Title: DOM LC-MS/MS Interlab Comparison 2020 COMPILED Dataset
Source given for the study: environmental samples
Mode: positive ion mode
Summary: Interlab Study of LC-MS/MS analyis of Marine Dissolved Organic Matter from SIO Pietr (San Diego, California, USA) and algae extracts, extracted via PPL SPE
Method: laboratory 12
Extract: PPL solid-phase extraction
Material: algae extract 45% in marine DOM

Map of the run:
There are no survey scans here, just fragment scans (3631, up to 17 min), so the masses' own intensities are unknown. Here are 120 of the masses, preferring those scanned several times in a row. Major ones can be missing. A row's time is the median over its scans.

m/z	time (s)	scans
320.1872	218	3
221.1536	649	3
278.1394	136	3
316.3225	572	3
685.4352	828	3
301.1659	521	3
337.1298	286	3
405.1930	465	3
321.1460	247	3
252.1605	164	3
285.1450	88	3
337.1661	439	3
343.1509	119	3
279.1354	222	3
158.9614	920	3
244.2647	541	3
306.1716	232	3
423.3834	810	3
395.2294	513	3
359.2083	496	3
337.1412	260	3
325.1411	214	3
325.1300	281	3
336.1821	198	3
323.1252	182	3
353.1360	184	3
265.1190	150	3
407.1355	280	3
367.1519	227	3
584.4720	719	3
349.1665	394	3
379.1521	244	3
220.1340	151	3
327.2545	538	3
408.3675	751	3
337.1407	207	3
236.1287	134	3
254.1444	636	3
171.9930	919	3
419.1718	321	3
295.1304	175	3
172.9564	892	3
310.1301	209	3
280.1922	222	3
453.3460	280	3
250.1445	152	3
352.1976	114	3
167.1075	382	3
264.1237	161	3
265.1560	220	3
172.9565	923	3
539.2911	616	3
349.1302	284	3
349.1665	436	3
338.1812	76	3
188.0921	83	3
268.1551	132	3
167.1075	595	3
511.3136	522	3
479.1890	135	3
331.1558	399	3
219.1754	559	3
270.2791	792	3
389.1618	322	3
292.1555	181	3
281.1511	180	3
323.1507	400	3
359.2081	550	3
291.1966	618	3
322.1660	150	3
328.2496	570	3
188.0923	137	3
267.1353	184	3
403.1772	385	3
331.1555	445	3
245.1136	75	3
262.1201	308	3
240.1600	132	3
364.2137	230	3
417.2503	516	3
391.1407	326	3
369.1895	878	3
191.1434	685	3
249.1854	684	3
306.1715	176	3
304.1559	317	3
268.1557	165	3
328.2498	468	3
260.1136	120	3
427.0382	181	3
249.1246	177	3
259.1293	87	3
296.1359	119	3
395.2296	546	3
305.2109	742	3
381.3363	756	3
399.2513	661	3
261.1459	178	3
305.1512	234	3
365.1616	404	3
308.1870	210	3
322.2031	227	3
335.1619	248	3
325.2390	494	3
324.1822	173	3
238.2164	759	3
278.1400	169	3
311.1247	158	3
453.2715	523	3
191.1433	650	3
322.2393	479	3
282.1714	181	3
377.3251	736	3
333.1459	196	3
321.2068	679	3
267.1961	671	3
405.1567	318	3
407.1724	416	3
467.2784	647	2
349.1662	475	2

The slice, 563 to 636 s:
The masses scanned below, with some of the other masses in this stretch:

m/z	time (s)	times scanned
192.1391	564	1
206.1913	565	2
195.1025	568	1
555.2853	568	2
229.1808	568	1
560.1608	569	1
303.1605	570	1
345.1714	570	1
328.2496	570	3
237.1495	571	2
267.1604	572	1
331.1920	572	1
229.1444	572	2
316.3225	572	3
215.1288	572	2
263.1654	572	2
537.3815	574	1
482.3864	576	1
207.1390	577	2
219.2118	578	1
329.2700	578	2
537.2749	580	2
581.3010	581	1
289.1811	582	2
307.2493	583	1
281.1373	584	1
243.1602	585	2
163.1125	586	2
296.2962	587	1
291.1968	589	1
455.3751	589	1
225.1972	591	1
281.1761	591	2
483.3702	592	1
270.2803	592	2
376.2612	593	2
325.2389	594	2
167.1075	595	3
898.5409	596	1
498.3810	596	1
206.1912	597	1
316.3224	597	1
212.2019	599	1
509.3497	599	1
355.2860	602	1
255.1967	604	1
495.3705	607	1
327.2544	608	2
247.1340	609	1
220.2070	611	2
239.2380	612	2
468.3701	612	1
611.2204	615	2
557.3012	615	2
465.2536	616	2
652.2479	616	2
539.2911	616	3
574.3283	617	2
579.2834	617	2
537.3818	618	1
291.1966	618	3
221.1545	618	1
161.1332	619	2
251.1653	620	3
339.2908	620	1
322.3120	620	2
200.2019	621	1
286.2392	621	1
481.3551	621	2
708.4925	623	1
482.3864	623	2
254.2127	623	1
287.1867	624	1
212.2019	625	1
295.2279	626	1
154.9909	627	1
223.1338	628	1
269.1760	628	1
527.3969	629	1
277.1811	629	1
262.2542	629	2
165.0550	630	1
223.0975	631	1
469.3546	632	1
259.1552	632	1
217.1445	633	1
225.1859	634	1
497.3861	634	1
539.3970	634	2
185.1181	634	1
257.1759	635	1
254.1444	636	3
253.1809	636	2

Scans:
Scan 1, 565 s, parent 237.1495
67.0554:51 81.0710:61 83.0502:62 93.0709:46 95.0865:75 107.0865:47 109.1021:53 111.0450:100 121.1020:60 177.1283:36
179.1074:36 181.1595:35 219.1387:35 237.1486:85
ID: Level 3: related to the [M+H-2H2O]+ ion of Dihydroartemisinin, CC1CCC2C(C)C(O)OC3OC4(C)CCC1C32OO4, with -C (-12.0000 Da). Ion formula C14H21O3+. The scaffold is a hypothesis.
Peak assignments:
237.1486 = C14H21O3+ (precursor)
219.1387 = C14H19O2+ (H2O lost)
179.1074 = C11H15O2+ (C3H6O lost)
177.1283 = C12H17O+ (C2H4O2 lost)
109.1021 = C8H13+ (C6H8O3 lost)
107.0865 = C8H11+ (C6H10O3 lost)
95.0865 = C7H11+ (C7H10O3 lost)
93.0709 = C7H9+ (C7H12O3 lost)
83.0502 = C5H7O+ (C9H14O2 lost)
81.0710 = C6H9+ (C8H12O3 lost)
67.0554 = C5H7+ (C9H14O3 lost)

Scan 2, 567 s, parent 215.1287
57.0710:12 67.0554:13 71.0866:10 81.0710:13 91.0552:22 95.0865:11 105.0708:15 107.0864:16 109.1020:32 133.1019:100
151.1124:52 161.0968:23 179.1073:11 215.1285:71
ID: The ion is C11H19O4+. Estimated probability 1.00.
Peak assignments:
215.1285 = C11H19O4+ (precursor)
179.1073 = C11H15O2+ (2 H2O lost)
161.0968 = C11H13O+ (3 H2O lost)
151.1124 = C10H15O+ (CH2O2 + H2O lost)
109.1020 = C8H13+ (C3H6O4 lost)
107.0864 = C8H11+ (C3H8O4 lost)
105.0708 = C8H9+
95.0865 = C7H11+ (C4H8O4 lost)
91.0552 = C7H7+
81.0710 = C6H9+ (C5H10O4 lost)
71.0866 = C5H11+ (C6H8O4 lost)
67.0554 = C5H7+ (C6H12O4 lost)
57.0710 = C4H9+ (C7H10O4 lost)

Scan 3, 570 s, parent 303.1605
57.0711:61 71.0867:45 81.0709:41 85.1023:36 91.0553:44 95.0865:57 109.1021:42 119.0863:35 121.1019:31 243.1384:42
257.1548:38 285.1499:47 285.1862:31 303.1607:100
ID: The ion is C18H23O4+. Estimated probability 0.98.
Peak assignments:
303.1607 = C18H23O4+ (precursor)
285.1499 = C18H21O3+ (H2O lost)
257.1548 = C17H21O2+ (CH2O2 lost)
243.1384 = C16H19O2+ (C2H4O2 lost)
119.0863 = C9H11+ (C9H12O4 lost)
109.1021 = C8H13+ (C10H10O4 lost)
95.0865 = C7H11+
91.0553 = C7H7+
85.1023 = C6H13+
81.0709 = C6H9+
71.0867 = C5H11+
57.0711 = C4H9+

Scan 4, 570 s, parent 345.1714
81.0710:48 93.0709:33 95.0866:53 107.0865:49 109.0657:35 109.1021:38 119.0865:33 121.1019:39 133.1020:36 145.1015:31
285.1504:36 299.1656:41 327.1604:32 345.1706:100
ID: The ion is C20H25O5+. Estimated probability 1.00.
Peak assignments:
345.1706 = C20H25O5+ (precursor)
327.1604 = C20H23O4+ (H2O lost)
299.1656 = C19H23O3+ (CH2O2 lost)
285.1504 = C18H21O3+ (C2H4O2 lost)
145.1015 = C11H13+
119.0865 = C9H11+
109.1021 = C8H13+
109.0657 = C7H9O+
107.0865 = C8H11+
95.0866 = C7H11+
93.0709 = C7H9+
81.0710 = C6H9+

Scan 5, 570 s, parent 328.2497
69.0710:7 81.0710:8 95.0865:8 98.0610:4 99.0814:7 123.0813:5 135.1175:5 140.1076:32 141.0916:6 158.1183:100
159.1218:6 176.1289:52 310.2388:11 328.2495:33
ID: [M+H]+ of C18H33NO4; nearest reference CC(C)CC1NC(=O)CCCCCCCC(C)OC(=O)CC1O, or a close isomer.
Peak assignments:
328.2495 = C18H34NO4+ (precursor)
310.2388 = C18H32NO3+ (H2O lost)
176.1289 = C8H18NO3+ (C10H16O lost)
158.1183 = C8H16NO2+ (C10H18O2 lost)
140.1076 = C8H14NO+ (C10H20O3 lost)
135.1175 = C10H15+ (C8H19NO4 lost)

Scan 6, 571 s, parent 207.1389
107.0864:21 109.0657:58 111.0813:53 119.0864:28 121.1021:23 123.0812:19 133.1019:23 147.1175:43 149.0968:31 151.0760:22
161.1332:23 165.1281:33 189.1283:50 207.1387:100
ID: The ion is C13H19O2+. Estimated probability 1.00.
Peak assignments:
207.1387 = C13H19O2+ (precursor)
189.1283 = C13H17O+ (H2O lost)
165.1281 = C11H17O+ (C2H2O lost)
161.1332 = C12H17+ (CH2O2 lost)
151.0760 = C9H11O2+ (C4H8 lost)
149.0968 = C10H13O+ (C3H6O lost)
147.1175 = C11H15+ (C2H4O2 lost)
119.0864 = C9H11+ (C4H8O2 lost)
111.0813 = C7H11O+ (C6H8O lost)
109.0657 = C7H9O+ (C6H10O lost)
107.0864 = C8H11+ (C5H8O2 lost)

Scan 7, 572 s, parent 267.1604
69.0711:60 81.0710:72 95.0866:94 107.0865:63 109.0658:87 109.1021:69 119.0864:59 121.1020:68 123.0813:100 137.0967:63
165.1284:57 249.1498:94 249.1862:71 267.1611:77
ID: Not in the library, but it fragments like Walleminone (C=C1CC(O)C(O)C(C)C(=O)CC2C1CC2(C)C) offset by +13.9793 = +O -H2. Ion C15H23O4+, neutral C15H22O4. The scaffold is a hypothesis.
Peak assignments:
267.1611 = C15H23O4+ (precursor)
249.1498 = C15H21O3+ (H2O lost)
165.1284 = C11H17O+ (C4H6O3 lost)
137.0967 = C9H13O+ (C6H10O3 lost)
119.0864 = C9H11+ (C6H12O4 lost)
109.1021 = C8H13+ (C7H10O4 lost)
109.0658 = C7H9O+ (C8H14O3 lost)
107.0865 = C8H11+ (C7H12O4 lost)
95.0866 = C7H11+ (C8H12O4 lost)
81.0710 = C6H9+ (C9H14O4 lost)
69.0711 = C5H9+ (C10H14O4 lost)

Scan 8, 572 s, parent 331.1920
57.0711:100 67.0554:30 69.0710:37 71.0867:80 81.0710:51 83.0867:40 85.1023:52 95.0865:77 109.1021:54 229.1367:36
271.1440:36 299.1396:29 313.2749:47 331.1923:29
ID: The ion is C20H27O4+. Estimated probability 1.00.
Peak assignments:
331.1923 = C20H27O4+ (precursor)
109.1021 = C8H13+
95.0865 = C7H11+
85.1023 = C6H13+
83.0867 = C6H11+
81.0710 = C6H9+
71.0867 = C5H11+
69.0710 = C5H9+
67.0554 = C5H7+
57.0711 = C4H9+

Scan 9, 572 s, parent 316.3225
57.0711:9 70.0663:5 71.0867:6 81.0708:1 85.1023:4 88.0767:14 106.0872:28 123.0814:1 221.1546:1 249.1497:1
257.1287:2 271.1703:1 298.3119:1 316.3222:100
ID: The ion is C19H42NO2+. Estimated probability 1.00.
Peak assignments:
316.3222 = C19H42NO2+ (precursor)
298.3119 = C19H40NO+ (H2O lost)
85.1023 = C6H13+
81.0708 = C6H9+
71.0867 = C5H11+
57.0711 = C4H9+

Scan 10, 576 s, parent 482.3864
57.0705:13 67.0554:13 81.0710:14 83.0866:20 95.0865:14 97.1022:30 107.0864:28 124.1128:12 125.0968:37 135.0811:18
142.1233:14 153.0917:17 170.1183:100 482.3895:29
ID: Tentative composition C28H52NO5+. Another ion of the same compound would help confirm this. Estimated probability 0.80.
Peak assignments:
482.3895 = C28H52NO5+ (precursor)
170.1183 = C9H16NO2+
153.0917 = C9H13O2+
142.1233 = C8H16NO+
125.0968 = C8H13O+
124.1128 = C8H14N+
107.0864 = C8H11+
97.1022 = C7H13+
95.0865 = C7H11+
83.0866 = C6H11+
81.0710 = C6H9+
67.0554 = C5H7+
57.0705 = C4H9+

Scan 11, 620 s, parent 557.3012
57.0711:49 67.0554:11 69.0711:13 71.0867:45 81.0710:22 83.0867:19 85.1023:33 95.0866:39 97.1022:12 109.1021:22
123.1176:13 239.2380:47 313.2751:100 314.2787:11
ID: Probably SQMG 16:0, C25H48O11S, as [M+H]+. Estimated probability 0.73.
Peak assignments:
313.2751 = C19H37O3+
239.2380 = C16H31O+
123.1176 = C9H15+
109.1021 = C8H13+
97.1022 = C7H13+
95.0866 = C7H11+
85.1023 = C6H13+
83.0867 = C6H11+
81.0710 = C6H9+
71.0867 = C5H11+
69.0711 = C5H9+
67.0554 = C5H7+
57.0711 = C4H9+

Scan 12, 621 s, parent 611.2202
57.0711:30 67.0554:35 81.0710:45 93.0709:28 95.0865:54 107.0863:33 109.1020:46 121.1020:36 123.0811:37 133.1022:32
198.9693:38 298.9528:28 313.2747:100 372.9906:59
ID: Low-mass fragments fit 109.1020 C8H13+, 107.0863 C8H11+, 95.0865 C7H11+, 93.0709 C7H9+, 81.0710 C6H9+, 67.0554 C5H7+, 57.0711 C4H9+. Candidate ion formulas, none certain: C26H43O12S2+ 0.40. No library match.

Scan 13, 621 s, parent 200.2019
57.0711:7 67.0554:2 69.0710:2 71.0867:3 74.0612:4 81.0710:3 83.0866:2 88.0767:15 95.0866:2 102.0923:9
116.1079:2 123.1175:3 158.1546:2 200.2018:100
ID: [M+H]+ of C12H25NO; probably Dodecanamide, CCCCCCCCCCCC(N)=O or a near isomer. Estimated probability 0.74.
Peak assignments:
200.2018 = C12H26NO+ (precursor)
158.1546 = C9H20NO+ (C3H6 lost)
123.1175 = C9H15+
116.1079 = C6H14NO+ (C6H12 lost)
102.0923 = C5H12NO+ (C7H14 lost)
95.0866 = C7H11+
88.0767 = C4H10NO+ (C8H16 lost)
83.0866 = C6H11+ (C6H15NO lost)
81.0710 = C6H9+
74.0612 = C3H8NO+ (C9H18 lost)
71.0867 = C5H11+ (C7H15NO lost)
69.0710 = C5H9+ (C7H17NO lost)
67.0554 = C5H7+
57.0711 = C4H9+ (C8H17NO lost)

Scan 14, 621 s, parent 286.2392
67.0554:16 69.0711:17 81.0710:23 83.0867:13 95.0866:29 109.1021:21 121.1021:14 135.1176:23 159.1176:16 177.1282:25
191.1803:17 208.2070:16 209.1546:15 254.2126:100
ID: Tentative composition C16H32NO3+. Estimated probability 0.88.
Peak assignments:
254.2126 = C15H28NO2+ (CH4O lost)
209.1546 = C13H21O2+
208.2070 = C14H26N+ (C2H6O3 lost)
191.1803 = C14H23+
135.1176 = C10H15+
109.1021 = C8H13+ (C8H19NO3 lost)
95.0866 = C7H11+ (C9H21NO3 lost)
83.0867 = C6H11+
81.0710 = C6H9+
69.0711 = C5H9+
67.0554 = C5H7+

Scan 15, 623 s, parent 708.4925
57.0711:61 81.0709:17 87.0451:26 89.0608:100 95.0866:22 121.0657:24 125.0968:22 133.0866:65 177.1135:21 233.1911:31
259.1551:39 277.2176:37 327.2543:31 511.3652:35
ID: Tentative composition C36H70NO12+. Estimated probability 0.58.
Peak assignments:
327.2543 = C19H35O4+
277.2176 = C18H29O2+
259.1551 = C13H23O5+
233.1911 = C16H25O+
177.1135 = C8H17O4+
125.0968 = C8H13O+
121.0657 = C8H9O+
95.0866 = C7H11+
89.0608 = C4H9O2+
87.0451 = C4H7O2+
81.0709 = C6H9+
57.0711 = C4H9+
Chance of each structure for C36H66O12 [M+NH4]+:
CCCCCCCCc1ccc(OCCOCCOCCOCCOCCOCCOCCOCCOCCOCCOCCO)cc1 (0.10)
Octoxynol-11, CC(C)(C)CC(C)(C)c1ccc(OCCOCCOCCOCCOCCOCCOCCOCCOCCOCCOCCO)cc1 (0.04)
something else (0.86)

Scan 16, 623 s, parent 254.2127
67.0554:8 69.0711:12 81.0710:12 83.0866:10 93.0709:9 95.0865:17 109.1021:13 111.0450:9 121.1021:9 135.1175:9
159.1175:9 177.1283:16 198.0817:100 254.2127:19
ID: Likely formula C15H24O2 ([M+NH4]+, ion C15H28NO2+).

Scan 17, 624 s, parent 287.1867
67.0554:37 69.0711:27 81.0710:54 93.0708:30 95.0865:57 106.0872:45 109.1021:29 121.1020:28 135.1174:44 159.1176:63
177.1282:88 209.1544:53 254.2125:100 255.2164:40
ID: Likely formula C15H26O5 ([M+H]+, ion C15H27O5+). Estimated probability 0.96.
Peak assignments:
209.1544 = C13H21O2+ (C2H6O3 lost)
177.1282 = C12H17O+
159.1176 = C12H15+
135.1174 = C10H15+ (C5H12O5 lost)
109.1021 = C8H13+ (C7H14O5 lost)
95.0865 = C7H11+ (C8H16O5 lost)
93.0708 = C7H9+ (C8H18O5 lost)
81.0710 = C6H9+
69.0711 = C5H9+
67.0554 = C5H7+

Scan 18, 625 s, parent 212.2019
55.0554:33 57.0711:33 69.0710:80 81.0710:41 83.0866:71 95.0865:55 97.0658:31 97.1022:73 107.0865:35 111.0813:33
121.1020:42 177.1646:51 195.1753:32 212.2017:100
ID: The ion is C13H26NO+. Estimated probability 0.99.
Peak assignments:
212.2017 = C13H26NO+ (precursor)
195.1753 = C13H23O+ (NH3 lost)
177.1646 = C13H21+ (H2O + NH3 lost)
111.0813 = C7H11O+ (C6H15N lost)
107.0865 = C8H11+
97.1022 = C7H13+ (C6H13NO lost)
97.0658 = C6H9O+ (C7H17N lost)
95.0865 = C7H11+ (C6H15NO lost)
83.0866 = C6H11+ (C7H15NO lost)
81.0710 = C6H9+ (C7H17NO lost)
69.0710 = C5H9+ (C8H17NO lost)
57.0711 = C4H9+ (C9H17NO lost)
55.0554 = C4H7+ (C9H19NO lost)

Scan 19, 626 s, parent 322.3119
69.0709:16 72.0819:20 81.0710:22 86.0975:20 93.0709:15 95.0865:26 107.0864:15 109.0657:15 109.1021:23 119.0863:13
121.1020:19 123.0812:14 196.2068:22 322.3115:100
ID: Tentative composition C21H40NO+. This scan alone may not settle the call. Estimated probability 0.72.
Peak assignments:
322.3115 = C21H40NO+ (precursor)
196.2068 = C13H26N+ (C8H14O lost)
119.0863 = C9H11+
109.1021 = C8H13+
109.0657 = C7H9O+
107.0864 = C8H11+
95.0865 = C7H11+
93.0709 = C7H9+
86.0975 = C5H12N+
81.0710 = C6H9+
72.0819 = C4H10N+
69.0709 = C5H9+

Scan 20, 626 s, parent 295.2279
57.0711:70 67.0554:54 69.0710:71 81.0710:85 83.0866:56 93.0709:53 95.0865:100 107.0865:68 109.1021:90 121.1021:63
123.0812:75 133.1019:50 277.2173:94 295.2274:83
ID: The ion is C18H31O3+. Estimated probability 1.00.
Peak assignments:
295.2274 = C18H31O3+ (precursor)
277.2173 = C18H29O2+ (H2O lost)
109.1021 = C8H13+ (C10H18O3 lost)
107.0865 = C8H11+ (C10H20O3 lost)
95.0865 = C7H11+
93.0709 = C7H9+
83.0866 = C6H11+
81.0710 = C6H9+
69.0710 = C5H9+
67.0554 = C5H7+
57.0711 = C4H9+

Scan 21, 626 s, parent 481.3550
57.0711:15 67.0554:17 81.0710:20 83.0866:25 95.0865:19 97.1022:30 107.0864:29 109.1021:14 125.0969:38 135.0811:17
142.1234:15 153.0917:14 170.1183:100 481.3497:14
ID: Tentative composition C28H49O6+. This scan alone may not settle the call. Estimated probability 0.69.
Peak assignments:
481.3497 = C28H49O6+ (precursor)
153.0917 = C9H13O2+
125.0969 = C8H13O+
109.1021 = C8H13+
107.0864 = C8H11+
97.1022 = C7H13+
95.0865 = C7H11+
83.0866 = C6H11+
81.0710 = C6H9+
67.0554 = C5H7+
57.0711 = C4H9+

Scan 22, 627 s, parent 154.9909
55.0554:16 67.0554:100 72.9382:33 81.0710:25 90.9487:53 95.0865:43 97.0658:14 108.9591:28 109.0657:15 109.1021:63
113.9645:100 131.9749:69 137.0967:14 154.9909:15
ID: Probably not a sample metabolite as such: iron adduct ion, FeC4H7N2O+. Estimated probability 0.95.

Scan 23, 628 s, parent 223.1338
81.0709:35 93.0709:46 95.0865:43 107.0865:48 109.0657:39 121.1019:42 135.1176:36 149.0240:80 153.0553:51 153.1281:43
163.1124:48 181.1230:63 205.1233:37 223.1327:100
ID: The ion is C13H19O3+. Estimated probability 0.99.
Peak assignments:
223.1327 = C13H19O3+ (precursor)
205.1233 = C13H17O2+ (H2O lost)
181.1230 = C11H17O2+ (C2H2O lost)
163.1124 = C11H15O+ (C2H4O2 lost)
153.1281 = C10H17O+ (C3H2O2 lost)
153.0553 = C8H9O3+ (C5H10 lost)
135.1176 = C10H15+ (C3H4O3 lost)
109.0657 = C7H9O+ (C6H10O2 lost)
107.0865 = C8H11+ (C5H8O3 lost)
95.0865 = C7H11+ (C6H8O3 lost)
93.0709 = C7H9+ (C6H10O3 lost)
81.0709 = C6H9+ (C7H10O3 lost)

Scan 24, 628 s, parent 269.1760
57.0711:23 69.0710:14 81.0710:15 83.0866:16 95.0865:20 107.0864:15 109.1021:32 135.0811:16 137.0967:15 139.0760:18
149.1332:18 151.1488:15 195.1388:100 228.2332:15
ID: Likely formula C15H24O4 ([M+H]+, ion C15H25O4+). Estimated probability 0.88.
Peak assignments:
195.1388 = C12H19O2+ (C3H6O2 lost)
151.1488 = C11H19+ (C4H6O4 lost)
149.1332 = C11H17+ (C4H8O4 lost)
139.0760 = C8H11O2+ (C7H14O2 lost)
137.0967 = C9H13O+ (C6H12O3 lost)
109.1021 = C8H13+ (C7H12O4 lost)
107.0864 = C8H11+ (C7H14O4 lost)
95.0865 = C7H11+ (C8H14O4 lost)
83.0866 = C6H11+ (C9H14O4 lost)
81.0710 = C6H9+ (C9H16O4 lost)
69.0710 = C5H9+
57.0711 = C4H9+

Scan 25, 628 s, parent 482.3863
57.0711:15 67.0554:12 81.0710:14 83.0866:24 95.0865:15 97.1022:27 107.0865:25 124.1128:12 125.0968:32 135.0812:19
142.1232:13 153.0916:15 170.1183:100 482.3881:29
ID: Tentative composition C28H52NO5+. Another ion of the same compound would help confirm this. Estimated probability 0.68.
Peak assignments:
482.3881 = C28H52NO5+ (precursor)
170.1183 = C9H16NO2+
153.0916 = C9H13O2+
142.1232 = C8H16NO+
125.0968 = C8H13O+
124.1128 = C8H14N+
107.0865 = C8H11+
97.1022 = C7H13+
95.0865 = C7H11+
83.0866 = C6H11+
81.0710 = C6H9+
67.0554 = C5H7+
57.0711 = C4H9+

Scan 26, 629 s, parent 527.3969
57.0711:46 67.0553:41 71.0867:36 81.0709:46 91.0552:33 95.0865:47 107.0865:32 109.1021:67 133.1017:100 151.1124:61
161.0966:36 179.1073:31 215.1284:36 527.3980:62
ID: Likely formula C30H54O7 ([M+H]+, ion C30H55O7+). Estimated probability 0.75.
Peak assignments:
527.3980 = C30H55O7+ (precursor)
215.1284 = C11H19O4+
179.1073 = C11H15O2+
161.0966 = C11H13O+
151.1124 = C10H15O+
109.1021 = C8H13+
107.0865 = C8H11+
95.0865 = C7H11+
91.0552 = C7H7+
81.0709 = C6H9+
71.0867 = C5H11+
67.0553 = C5H7+
57.0711 = C4H9+

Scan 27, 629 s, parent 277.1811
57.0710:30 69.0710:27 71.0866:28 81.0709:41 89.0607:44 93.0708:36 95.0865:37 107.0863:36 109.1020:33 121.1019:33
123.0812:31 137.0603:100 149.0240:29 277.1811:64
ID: The ion is C17H25O3+. Estimated probability 1.00.
Peak assignments:
277.1811 = C17H25O3+ (precursor)
149.0240 = C8H5O3+ (C9H20 lost)
137.0603 = C8H9O2+ (C9H16O lost)
109.1020 = C8H13+ (C9H12O3 lost)
107.0863 = C8H11+ (C9H14O3 lost)
95.0865 = C7H11+ (C10H14O3 lost)
93.0708 = C7H9+ (C10H16O3 lost)
81.0709 = C6H9+ (C11H16O3 lost)
71.0866 = C5H11+
69.0710 = C5H9+
57.0710 = C4H9+

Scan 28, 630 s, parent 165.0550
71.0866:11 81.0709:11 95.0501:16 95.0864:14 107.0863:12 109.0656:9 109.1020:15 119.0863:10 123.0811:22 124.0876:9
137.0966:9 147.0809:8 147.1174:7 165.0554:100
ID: The ion is C9H9O3+.

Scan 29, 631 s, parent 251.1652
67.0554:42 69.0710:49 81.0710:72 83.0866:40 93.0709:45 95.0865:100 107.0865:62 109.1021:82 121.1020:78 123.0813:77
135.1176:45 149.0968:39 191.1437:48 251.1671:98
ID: Likely formula C15H22O3 ([M+H]+, ion C15H23O3+). Estimated probability 0.72.
Peak assignments:
251.1671 = C15H23O3+ (precursor)
191.1437 = C13H19O+ (C2H4O2 lost)
149.0968 = C10H13O+ (C5H10O2 lost)
135.1176 = C10H15+ (C5H8O3 lost)
109.1021 = C8H13+ (C7H10O3 lost)
107.0865 = C8H11+ (C7H12O3 lost)
95.0865 = C7H11+ (C8H12O3 lost)
93.0709 = C7H9+ (C8H14O3 lost)
83.0866 = C6H11+ (C9H12O3 lost)
81.0710 = C6H9+ (C9H14O3 lost)
69.0710 = C5H9+ (C10H14O3 lost)
67.0554 = C5H7+ (C10H16O3 lost)

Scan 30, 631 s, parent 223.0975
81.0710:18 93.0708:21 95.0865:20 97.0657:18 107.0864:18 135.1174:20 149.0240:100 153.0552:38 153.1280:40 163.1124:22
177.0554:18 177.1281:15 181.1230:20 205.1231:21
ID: [M+H]+ of C12H14O4, probably Diethyl phthalate, CCOC(=O)c1ccccc1C(=O)OCC. Estimated probability 0.77.
Peak assignments:
177.0554 = C10H9O3+ (C2H6O lost)
153.0552 = C8H9O3+ (C4H6O lost)
149.0240 = C8H5O3+ (C4H10O lost)
135.1174 = C10H15+ (C2O4 lost)
107.0864 = C8H11+ (C4H4O4 lost)
97.0657 = C6H9O+ (C6H6O3 lost)
95.0865 = C7H11+ (C5H4O4 lost)
93.0708 = C7H9+ (C5H6O4 lost)
81.0710 = C6H9+ (C6H6O4 lost)
Chance of each structure for C12H14O4 [M+H]+:
Diethyl phthalate, CCOC(=O)c1ccccc1C(=O)OCC (0.77)
something else (0.23)

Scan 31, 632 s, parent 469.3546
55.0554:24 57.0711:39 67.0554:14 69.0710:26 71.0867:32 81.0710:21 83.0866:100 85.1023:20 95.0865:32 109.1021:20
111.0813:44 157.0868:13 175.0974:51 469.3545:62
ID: Tentative composition C27H49O6+. Estimated probability 0.88.
Peak assignments:
469.3545 = C27H49O6+ (precursor)
175.0974 = C8H15O4+
157.0868 = C8H13O3+
111.0813 = C7H11O+
109.1021 = C8H13+
95.0865 = C7H11+
85.1023 = C6H13+
83.0866 = C6H11+
81.0710 = C6H9+
71.0867 = C5H11+
69.0710 = C5H9+
67.0554 = C5H7+
57.0711 = C4H9+
55.0554 = C4H7+

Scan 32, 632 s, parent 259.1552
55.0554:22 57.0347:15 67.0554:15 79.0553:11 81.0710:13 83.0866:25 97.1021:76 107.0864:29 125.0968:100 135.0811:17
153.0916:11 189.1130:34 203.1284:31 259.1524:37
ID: Likely formula C13H22O5 ([M+H]+, ion C13H23O5+). Estimated probability 0.86.
Peak assignments:
203.1284 = C10H19O4+ (C3H4O lost)
189.1130 = C9H17O4+ (C4H6O lost)
153.0916 = C9H13O2+ (C4H10O3 lost)
125.0968 = C8H13O+ (C5H10O4 lost)
107.0864 = C8H11+ (C5H12O5 lost)
97.1021 = C7H13+ (C6H10O5 lost)
83.0866 = C6H11+ (C7H12O5 lost)
81.0710 = C6H9+ (C7H14O5 lost)
79.0553 = C6H7+ (C7H16O5 lost)
67.0554 = C5H7+ (C8H16O5 lost)
57.0347 = C3H5O+
55.0554 = C4H7+
Chance of each structure for C13H22O5 [M+H]+:
COC(=O)CCCCCCCC(=O)OCC1CO1 (in silico) (0.05)
9-[(3-methyloxiran-2-yl)methoxy]-9-oxononanoic acid, CC1OC1COC(=O)CCCCCCCC(=O)O (0.04)
10-(oxiran-2-ylmethoxy)-10-oxodecanoic acid, O=C(O)CCCCCCCCC(=O)OCC1CO1 (0.03)
something else (0.88)

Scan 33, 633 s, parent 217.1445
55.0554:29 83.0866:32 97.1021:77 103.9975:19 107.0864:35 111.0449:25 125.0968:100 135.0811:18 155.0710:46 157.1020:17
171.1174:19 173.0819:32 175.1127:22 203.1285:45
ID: Likely formula C11H20O4 ([M+H]+, ion C11H21O4+). Estimated probability 0.95.
Peak assignments:
203.1285 = C10H19O4+ (CH2 lost)
173.0819 = C8H13O4+ (C3H8 lost)
155.0710 = C8H11O3+
125.0968 = C8H13O+ (C3H8O3 lost)
111.0449 = C6H7O2+
107.0864 = C8H11+
97.1021 = C7H13+ (C4H8O4 lost)
83.0866 = C6H11+ (C5H10O4 lost)
55.0554 = C4H7+ (C7H14O4 lost)

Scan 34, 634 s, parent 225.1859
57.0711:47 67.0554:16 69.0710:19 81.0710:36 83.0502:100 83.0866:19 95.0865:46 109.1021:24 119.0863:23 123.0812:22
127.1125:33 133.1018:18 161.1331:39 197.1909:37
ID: Tentative composition C14H25O2+. Estimated probability 0.84.
Peak assignments:
197.1909 = C13H25O+ (CO lost)
161.1331 = C12H17+
127.1125 = C8H15O+ (C6H10O lost)
119.0863 = C9H11+
109.1021 = C8H13+ (C6H12O2 lost)
95.0865 = C7H11+ (C7H14O2 lost)
83.0866 = C6H11+ (C8H14O2 lost)
83.0502 = C5H7O+ (C9H18O lost)
81.0710 = C6H9+ (C8H16O2 lost)
69.0710 = C5H9+ (C9H16O2 lost)
67.0554 = C5H7+ (C9H18O2 lost)
57.0711 = C4H9+ (C10H16O2 lost)

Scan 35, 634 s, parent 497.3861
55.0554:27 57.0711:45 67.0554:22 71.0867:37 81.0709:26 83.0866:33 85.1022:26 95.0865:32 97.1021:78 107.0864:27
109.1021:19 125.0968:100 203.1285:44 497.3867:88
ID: Tentative composition C29H53O6+.
Peak assignments:
497.3867 = C29H53O6+ (precursor)
203.1285 = C10H19O4+
125.0968 = C8H13O+
109.1021 = C8H13+
107.0864 = C8H11+
97.1021 = C7H13+
95.0865 = C7H11+
85.1022 = C6H13+
83.0866 = C6H11+
81.0709 = C6H9+
71.0867 = C5H11+
67.0554 = C5H7+
57.0711 = C4H9+
55.0554 = C4H7+

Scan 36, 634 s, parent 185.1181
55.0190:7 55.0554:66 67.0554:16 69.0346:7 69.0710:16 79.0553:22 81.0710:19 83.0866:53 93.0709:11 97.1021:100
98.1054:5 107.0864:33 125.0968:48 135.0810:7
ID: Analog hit: Azelaic acid | O=C(O)CCCCCCCC(=O)O | [M+H-H2O]+ | delta +14.0157 | +CH2. Ion formula C10H17O3+. Probably one more CH2 (methylated form or homolog); the site is not known. Treat the relationship as a lead only.
Peak assignments:
125.0968 = C8H13O+ (C2H4O2 lost)
107.0864 = C8H11+ (C2H6O3 lost)
97.1021 = C7H13+ (C3H4O3 lost)
93.0709 = C7H9+ (C3H8O3 lost)
83.0866 = C6H11+ (C4H6O3 lost)
81.0710 = C6H9+ (C4H8O3 lost)
79.0553 = C6H7+ (C4H10O3 lost)
69.0710 = C5H9+ (C5H8O3 lost)
69.0346 = C4H5O+ (C6H12O2 lost)
67.0554 = C5H7+ (C5H10O3 lost)
55.0554 = C4H7+ (C6H10O3 lost)
55.0190 = C3H3O+ (C7H14O2 lost)

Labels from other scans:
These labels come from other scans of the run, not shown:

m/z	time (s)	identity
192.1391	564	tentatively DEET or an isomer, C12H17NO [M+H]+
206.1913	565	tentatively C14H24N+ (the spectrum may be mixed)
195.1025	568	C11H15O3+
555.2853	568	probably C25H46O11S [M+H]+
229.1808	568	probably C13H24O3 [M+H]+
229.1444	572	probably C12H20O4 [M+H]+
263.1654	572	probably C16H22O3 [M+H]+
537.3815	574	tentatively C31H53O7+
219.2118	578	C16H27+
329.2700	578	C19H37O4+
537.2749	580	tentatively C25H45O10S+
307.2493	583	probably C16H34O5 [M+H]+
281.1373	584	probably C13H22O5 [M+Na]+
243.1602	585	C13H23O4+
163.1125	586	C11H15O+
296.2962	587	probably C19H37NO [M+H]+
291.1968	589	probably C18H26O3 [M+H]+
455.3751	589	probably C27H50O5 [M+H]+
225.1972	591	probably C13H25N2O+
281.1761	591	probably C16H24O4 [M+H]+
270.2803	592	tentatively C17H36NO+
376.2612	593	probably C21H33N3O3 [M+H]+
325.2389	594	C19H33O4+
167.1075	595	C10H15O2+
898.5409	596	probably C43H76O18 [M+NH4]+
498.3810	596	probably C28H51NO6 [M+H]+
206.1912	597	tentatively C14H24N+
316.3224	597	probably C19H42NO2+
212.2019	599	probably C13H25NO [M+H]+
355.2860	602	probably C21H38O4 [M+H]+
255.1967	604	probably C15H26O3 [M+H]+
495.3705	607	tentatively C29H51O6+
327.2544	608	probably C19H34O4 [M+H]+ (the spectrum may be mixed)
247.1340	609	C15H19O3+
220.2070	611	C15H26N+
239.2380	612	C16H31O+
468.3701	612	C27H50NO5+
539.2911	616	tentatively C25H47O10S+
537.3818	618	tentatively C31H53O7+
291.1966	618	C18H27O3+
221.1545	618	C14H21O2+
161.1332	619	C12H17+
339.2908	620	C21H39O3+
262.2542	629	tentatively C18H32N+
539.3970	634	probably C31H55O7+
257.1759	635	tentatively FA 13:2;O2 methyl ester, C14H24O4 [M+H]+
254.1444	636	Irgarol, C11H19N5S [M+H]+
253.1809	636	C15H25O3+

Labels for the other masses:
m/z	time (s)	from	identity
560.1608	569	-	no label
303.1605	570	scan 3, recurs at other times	C18H23O4+ (perhaps background, or a peak's tail)
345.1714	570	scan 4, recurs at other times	C20H25O5+ (perhaps background, or a peak's tail)
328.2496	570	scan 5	tentatively CC(C)CC1NC(=O)CCCCCCCC(C)OC(=O)CC1O or an isomer, C18H33NO4 [M+H]+
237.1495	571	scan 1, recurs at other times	C14H21O3+ (perhaps background, or a peak's tail)
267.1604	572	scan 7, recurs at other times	C15H23O4+ (perhaps background, or a peak's tail)
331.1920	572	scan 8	C20H27O4+
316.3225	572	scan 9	C19H42NO2+
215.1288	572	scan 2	C11H19O4+
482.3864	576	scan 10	tentatively C28H52NO5+
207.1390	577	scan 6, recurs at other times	C13H19O2+ (perhaps background, or a peak's tail)
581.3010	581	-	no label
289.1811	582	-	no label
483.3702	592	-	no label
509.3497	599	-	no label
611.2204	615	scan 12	no label
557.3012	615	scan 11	likely SQMG 16:0, C25H48O11S [M+H]+
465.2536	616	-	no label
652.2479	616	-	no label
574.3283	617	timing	probably [M+NH4]+ of the molecule that gives 557.3012 (likely SQMG 16:0)
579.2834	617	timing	probably [M+Na]+ of the molecule that gives 557.3012 (likely SQMG 16:0)
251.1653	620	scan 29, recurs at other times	probably C15H22O3 [M+H]+ (perhaps background, or a peak's tail)
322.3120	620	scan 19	tentatively C21H40NO+
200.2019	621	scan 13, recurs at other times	likely Dodecanamide or an isomer, C12H25NO [M+H]+, usually a lab contaminant (perhaps background, or a peak's tail)
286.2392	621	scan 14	tentatively C16H32NO3+
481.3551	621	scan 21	tentatively C28H49O6+
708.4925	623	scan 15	tentatively C36H70NO12+
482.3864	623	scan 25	tentatively C28H52NO5+
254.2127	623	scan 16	probably C15H24O2 [M+NH4]+
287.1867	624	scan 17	probably C15H26O5 [M+H]+
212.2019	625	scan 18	C13H26NO+
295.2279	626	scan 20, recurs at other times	C18H31O3+ (perhaps background, or a peak's tail)
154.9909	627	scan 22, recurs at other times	probably an iron adduct ion (perhaps background, or a peak's tail)
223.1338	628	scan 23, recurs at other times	C13H19O3+ (perhaps background, or a peak's tail)
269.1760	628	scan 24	probably C15H24O4 [M+H]+
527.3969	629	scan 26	probably C30H54O7 [M+H]+
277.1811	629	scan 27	C17H25O3+
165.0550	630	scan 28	probably C9H9O3+
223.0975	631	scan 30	likely Diethyl phthalate, C12H14O4 [M+H]+, usually a lab contaminant
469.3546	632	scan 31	tentatively C27H49O6+
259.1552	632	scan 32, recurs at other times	probably C13H22O5 [M+H]+ (perhaps background, or a peak's tail)
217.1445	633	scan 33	probably C11H20O4 [M+H]+
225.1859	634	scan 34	tentatively C14H25O2+
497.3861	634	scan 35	tentatively C29H53O6+
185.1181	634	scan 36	C10H17O3+

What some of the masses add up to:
- At 615 s, 3 masses probably come from one molecule, likely SQMG 16:0 (C25H48O11S): 557.3012 [M+H]+, 579.2834 [M+Na]+ and 574.3283 [M+NH4]+.